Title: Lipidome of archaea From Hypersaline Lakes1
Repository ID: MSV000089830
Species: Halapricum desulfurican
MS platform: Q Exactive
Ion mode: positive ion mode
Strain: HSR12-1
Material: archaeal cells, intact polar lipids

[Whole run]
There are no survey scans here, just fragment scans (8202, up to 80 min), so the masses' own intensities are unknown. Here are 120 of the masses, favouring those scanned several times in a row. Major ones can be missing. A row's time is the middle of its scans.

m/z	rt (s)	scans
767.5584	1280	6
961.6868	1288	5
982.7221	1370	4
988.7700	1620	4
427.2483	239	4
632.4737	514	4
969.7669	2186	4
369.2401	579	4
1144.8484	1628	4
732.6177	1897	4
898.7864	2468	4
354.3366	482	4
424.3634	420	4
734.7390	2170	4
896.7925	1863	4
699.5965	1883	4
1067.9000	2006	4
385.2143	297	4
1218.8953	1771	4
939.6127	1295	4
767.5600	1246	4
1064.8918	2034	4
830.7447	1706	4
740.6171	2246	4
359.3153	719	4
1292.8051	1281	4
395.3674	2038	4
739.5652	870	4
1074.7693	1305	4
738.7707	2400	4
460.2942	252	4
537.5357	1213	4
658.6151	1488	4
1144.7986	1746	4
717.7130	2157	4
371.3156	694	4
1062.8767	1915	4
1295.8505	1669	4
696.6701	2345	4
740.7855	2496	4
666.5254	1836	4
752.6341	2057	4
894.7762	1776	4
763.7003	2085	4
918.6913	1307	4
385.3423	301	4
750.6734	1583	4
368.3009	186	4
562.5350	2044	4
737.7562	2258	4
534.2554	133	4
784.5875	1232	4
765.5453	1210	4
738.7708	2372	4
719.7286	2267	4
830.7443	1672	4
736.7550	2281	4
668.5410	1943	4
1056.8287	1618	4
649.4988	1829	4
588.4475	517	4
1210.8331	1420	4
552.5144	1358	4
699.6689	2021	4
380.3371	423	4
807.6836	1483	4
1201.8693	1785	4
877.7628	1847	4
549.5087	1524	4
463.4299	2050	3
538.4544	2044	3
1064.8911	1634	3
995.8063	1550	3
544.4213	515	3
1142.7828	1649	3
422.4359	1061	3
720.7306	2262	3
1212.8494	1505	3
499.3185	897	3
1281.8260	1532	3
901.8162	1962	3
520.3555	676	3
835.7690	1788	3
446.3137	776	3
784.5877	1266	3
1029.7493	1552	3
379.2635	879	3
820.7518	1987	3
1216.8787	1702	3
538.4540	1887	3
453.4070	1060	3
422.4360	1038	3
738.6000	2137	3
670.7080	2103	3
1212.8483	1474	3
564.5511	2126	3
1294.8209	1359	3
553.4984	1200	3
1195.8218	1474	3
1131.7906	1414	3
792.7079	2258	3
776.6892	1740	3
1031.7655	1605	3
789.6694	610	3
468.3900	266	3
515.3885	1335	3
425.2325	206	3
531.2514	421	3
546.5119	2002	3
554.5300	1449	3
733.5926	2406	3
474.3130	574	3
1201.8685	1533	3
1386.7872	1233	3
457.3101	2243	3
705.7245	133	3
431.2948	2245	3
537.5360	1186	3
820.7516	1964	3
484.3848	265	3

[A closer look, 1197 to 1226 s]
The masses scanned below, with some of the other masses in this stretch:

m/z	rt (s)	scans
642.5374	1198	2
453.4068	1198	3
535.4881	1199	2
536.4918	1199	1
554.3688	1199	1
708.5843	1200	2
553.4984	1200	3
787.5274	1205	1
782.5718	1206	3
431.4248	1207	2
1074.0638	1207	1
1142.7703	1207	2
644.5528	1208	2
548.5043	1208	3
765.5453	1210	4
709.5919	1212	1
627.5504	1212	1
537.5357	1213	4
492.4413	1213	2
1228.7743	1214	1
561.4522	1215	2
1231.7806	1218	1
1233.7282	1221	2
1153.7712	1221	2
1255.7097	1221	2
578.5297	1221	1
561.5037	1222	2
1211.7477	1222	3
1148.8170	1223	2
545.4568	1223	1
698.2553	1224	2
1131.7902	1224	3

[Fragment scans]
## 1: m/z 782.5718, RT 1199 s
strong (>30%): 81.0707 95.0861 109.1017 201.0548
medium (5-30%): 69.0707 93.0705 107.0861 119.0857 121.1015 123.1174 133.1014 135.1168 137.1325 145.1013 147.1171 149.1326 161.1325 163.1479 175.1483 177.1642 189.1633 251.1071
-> Ion C51H76NO5+, likely [M+NH4]+ of C51H72O5; structure open. Confidence 0.93.

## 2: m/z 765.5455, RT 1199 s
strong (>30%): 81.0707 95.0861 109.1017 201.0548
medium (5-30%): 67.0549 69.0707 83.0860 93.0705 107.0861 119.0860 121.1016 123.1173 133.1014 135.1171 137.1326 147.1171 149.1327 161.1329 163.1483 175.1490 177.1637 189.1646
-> Appears at about the same time as scan 1, and together they fit one molecule, C51H72O5, as [M+NH4]+ there and [M+H]+ here. The ion is then C51H73O5+.

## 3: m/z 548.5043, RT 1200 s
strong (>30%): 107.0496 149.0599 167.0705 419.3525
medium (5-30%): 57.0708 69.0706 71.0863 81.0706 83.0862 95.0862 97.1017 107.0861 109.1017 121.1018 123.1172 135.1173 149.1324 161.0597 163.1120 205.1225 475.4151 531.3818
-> Tentatively Irganox 1076, CCCCCCCCCCCCCCCCCCOC(=O)CCc1cc(C(C)(C)C)c(O)c(C(C)(C)C)c1 or a related isomer (C35H62O3, [M+NH4]+). Confidence 0.69.

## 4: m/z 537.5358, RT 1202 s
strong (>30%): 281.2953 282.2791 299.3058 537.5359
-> Ion formula C34H69N2O2+; adduct and structure open.

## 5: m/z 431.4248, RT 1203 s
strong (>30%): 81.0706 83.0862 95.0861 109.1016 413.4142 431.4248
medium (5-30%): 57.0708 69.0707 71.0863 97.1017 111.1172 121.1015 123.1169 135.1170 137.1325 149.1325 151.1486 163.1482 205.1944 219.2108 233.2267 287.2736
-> Tentative composition C30H55O+. Confidence 0.69.

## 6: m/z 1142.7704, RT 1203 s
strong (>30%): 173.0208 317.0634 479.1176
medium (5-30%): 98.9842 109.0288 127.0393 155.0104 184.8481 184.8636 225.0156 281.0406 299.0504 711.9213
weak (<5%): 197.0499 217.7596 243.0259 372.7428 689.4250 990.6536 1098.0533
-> Fragments with one fitting formula: 127.0393 C6H7O3+, 109.0288 C6H5O2+.

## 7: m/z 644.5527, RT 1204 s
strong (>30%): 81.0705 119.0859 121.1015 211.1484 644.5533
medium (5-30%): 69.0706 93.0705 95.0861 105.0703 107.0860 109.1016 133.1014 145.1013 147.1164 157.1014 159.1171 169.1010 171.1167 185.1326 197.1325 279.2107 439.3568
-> Fragments with one fitting formula: 121.1015 C9H13+, 119.0859 C9H11+, 95.0861 C7H11+, 93.0705 C7H9+, 81.0705 C6H9+.

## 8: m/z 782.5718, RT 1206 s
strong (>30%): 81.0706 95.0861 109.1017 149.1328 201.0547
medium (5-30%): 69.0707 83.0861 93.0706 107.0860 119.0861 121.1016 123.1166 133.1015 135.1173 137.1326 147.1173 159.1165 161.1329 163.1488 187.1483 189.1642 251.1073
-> Ion C51H76NO5+, likely [M+NH4]+ of C51H72O5; structure open. Confidence 0.93. Class: Prenol lipids.

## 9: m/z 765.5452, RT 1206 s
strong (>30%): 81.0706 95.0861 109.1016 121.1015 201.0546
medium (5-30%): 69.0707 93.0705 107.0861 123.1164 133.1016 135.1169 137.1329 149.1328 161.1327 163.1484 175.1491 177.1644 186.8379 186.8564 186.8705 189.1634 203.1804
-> Appears at about the same time as scan 1, and the two masses fit one molecule, C51H72O5, as [M+NH4]+ there and [M+H]+ here. That would make the ion C51H73O5+.

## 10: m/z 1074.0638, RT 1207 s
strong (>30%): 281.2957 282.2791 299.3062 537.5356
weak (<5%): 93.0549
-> Tentative composition C68H137N4O4+. Confidence 0.84.

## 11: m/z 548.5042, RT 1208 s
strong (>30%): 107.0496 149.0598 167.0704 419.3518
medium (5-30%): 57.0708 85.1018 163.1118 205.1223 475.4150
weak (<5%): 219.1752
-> [M+NH4]+ of C35H62O3; probably Irganox 1076, CCCCCCCCCCCCCCCCCCOC(=O)CCc1cc(C(C)(C)C)c(O)c(C(C)(C)C)c1 or a near isomer. Confidence 0.73. Class: Fatty Acyls.

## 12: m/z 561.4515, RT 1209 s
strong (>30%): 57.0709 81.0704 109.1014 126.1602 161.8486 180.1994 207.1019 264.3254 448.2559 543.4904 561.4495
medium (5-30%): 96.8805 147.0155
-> Tentative composition C35H61O5+.

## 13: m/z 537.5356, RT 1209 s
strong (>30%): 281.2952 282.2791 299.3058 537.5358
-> Ion formula C34H69N2O2+; adduct and structure open.

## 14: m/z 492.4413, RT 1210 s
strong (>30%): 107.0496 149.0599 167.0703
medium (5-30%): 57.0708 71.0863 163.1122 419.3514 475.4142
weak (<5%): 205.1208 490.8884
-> Tentatively octadecyl 3-(3-tert-butyl-4-hydroxyphenyl)propanoate, CCCCCCCCCCCCCCCCCCOC(=O)CCc1ccc(O)c(C(C)(C)C)c1 or a related isomer (C31H54O3, [M+NH4]+). Confidence 0.52.
Structure candidates for C31H54O3 [M+NH4]+, most likely first:
- octadecyl 3-(3-tert-butyl-4-hydroxyphenyl)propanoate, CCCCCCCCCCCCCCCCCCOC(=O)CCc1ccc(O)c(C(C)(C)C)c1 (0.41)
- tetradecyl 3-(3,5-ditert-butyl-4-hydroxyphenyl)propanoate, CCCCCCCCCCCCCCOC(=O)CCc1cc(C(C)(C)C)c(O)c(C(C)(C)C)c1 (0.04)
- something else (0.55)

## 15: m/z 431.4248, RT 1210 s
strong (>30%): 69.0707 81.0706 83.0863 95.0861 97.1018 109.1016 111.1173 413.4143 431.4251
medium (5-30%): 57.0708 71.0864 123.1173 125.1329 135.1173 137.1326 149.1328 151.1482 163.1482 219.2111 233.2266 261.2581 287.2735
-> Tentative composition C30H55O+. Confidence 0.69.

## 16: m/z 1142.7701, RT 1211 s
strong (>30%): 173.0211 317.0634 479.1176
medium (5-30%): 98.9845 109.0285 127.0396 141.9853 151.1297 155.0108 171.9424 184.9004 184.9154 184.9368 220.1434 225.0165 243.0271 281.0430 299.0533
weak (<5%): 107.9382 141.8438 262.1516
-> Fragments with one fitting formula: 127.0396 C6H7O3+, 109.0285 C6H5O2+.

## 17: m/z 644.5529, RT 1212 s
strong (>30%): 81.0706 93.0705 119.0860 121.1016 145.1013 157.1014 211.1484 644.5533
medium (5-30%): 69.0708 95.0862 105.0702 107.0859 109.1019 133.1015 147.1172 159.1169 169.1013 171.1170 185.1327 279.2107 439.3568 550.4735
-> Fragments with one fitting formula: 133.1015 C10H13+, 121.1016 C9H13+, 119.0860 C9H11+, 93.0705 C7H9+, 81.0706 C6H9+.

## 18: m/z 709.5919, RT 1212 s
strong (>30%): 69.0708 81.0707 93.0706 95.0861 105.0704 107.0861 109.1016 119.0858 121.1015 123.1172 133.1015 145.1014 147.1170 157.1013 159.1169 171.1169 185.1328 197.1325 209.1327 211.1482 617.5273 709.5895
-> Fragments with one fitting formula: 121.1015 C9H13+, 119.0858 C9H11+, 109.1016 C8H13+, 95.0861 C7H11+, 81.0707 C6H9+.

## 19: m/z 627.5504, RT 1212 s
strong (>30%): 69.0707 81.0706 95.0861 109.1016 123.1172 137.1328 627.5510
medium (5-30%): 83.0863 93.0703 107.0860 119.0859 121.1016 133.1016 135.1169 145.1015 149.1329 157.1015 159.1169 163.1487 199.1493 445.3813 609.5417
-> Precursor loses H2O to 609.5417. Fragments with one fitting formula: 137.1328 C10H17+, 123.1172 C9H15+, 109.1016 C8H13+, 95.0861 C7H11+, 81.0706 C6H9+.

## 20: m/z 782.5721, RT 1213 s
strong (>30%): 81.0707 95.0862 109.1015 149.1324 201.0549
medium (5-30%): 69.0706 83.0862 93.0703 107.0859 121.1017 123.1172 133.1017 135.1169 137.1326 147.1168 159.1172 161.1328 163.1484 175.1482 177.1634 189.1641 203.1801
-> Ion C51H76NO5+, likely [M+NH4]+ of C51H72O5; structure open. Confidence 0.92.

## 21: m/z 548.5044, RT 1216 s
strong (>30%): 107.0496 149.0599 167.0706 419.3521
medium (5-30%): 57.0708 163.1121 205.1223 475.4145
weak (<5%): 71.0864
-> [M+NH4]+ of C35H62O3; probably Irganox 1076, CCCCCCCCCCCCCCCCCCOC(=O)CCc1cc(C(C)(C)C)c(O)c(C(C)(C)C)c1 or a near isomer. Confidence 0.73.

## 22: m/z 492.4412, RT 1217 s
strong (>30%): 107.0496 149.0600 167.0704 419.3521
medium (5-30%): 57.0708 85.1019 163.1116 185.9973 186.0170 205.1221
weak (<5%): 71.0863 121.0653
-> Tentatively octadecyl 3-(3-tert-butyl-4-hydroxyphenyl)propanoate, CCCCCCCCCCCCCCCCCCOC(=O)CCc1ccc(O)c(C(C)(C)C)c1 or a related isomer (C31H54O3, [M+NH4]+). Confidence 0.52.
Structure candidates for C31H54O3 [M+NH4]+, most likely first:
- octadecyl 3-(3-tert-butyl-4-hydroxyphenyl)propanoate, CCCCCCCCCCCCCCCCCCOC(=O)CCc1ccc(O)c(C(C)(C)C)c1 (0.41)
- tetradecyl 3-(3,5-ditert-butyl-4-hydroxyphenyl)propanoate, CCCCCCCCCCCCCCOC(=O)CCc1cc(C(C)(C)C)c(O)c(C(C)(C)C)c1 (0.04)
- something else (0.55)

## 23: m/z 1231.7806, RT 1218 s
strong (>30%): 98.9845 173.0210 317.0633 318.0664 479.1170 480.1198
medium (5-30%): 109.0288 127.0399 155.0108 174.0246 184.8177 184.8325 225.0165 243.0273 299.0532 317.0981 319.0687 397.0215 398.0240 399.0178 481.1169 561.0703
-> Fragments with one fitting formula: 127.0399 C6H7O3+, 109.0288 C6H5O2+.

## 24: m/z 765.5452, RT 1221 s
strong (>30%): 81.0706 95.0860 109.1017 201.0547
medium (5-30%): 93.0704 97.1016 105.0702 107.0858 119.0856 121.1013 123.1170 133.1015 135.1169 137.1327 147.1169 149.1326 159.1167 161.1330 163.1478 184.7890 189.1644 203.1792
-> This mass peaks at the same time as that of scan 1, and the two masses fit one molecule, C51H72O5, as [M+NH4]+ there and [M+H]+ here. Going by this scan only: Fragments with one fitting formula: 123.1170 C9H15+, 121.1013 C9H13+, 109.1017 C8H13+, 95.0860 C7H11+, 81.0706 C6H9+.

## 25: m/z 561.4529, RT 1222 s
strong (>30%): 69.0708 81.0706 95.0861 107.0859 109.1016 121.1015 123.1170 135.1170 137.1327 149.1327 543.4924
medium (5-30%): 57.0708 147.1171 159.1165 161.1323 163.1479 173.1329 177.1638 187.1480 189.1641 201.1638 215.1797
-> Ion C35H61O5+, likely [M+H]+ of C35H60O5; structure open. Confidence 0.75.

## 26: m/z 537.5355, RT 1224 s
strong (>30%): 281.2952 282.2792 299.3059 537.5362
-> Ion formula C34H69N2O2+; adduct and structure open.

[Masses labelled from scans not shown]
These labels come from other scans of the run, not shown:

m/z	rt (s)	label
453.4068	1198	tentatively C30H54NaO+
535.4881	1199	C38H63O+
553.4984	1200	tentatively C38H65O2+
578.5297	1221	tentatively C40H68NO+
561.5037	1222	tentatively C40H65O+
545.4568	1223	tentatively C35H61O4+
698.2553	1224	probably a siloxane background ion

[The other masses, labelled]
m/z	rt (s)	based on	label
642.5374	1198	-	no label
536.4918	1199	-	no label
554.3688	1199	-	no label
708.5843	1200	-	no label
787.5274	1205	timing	probably [M+Na]+ of the molecule that gives 782.5718 (C51H72O5)
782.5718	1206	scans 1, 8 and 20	probably C51H72O5 [M+NH4]+
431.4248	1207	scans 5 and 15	tentatively C30H55O+
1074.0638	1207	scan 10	tentatively C68H137N4O4+
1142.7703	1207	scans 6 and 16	no label
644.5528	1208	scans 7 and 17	no label
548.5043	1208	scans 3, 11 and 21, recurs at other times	likely Irganox 1076 or an isomer, C35H62O3 [M+NH4]+, usually a lab contaminant (perhaps background, or a peak's tail)
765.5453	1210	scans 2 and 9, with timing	probably [M+H]+ of the molecule that gives 782.5718 (C51H72O5)
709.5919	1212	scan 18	no label
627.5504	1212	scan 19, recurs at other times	no label (perhaps background, or a peak's tail)
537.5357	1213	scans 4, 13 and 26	probably C34H69N2O2+
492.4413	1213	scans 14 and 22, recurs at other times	tentatively octadecyl 3-(3-tert-butyl-4-hydroxyphenyl)propanoate or an isomer, C31H54O3 [M+NH4]+, usually a lab contaminant (perhaps background, or a peak's tail)
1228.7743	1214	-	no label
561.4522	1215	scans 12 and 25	probably C35H60O5 [M+H]+
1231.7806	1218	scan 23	no label
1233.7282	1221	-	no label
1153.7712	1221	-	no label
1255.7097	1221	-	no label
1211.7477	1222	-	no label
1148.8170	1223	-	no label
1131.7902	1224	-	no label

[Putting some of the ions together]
- At 1206 s, 3 masses probably come from one molecule, C51H72O5: 782.5718 [M+NH4]+, 765.5453 [M+H]+ and 787.5274 [M+Na]+.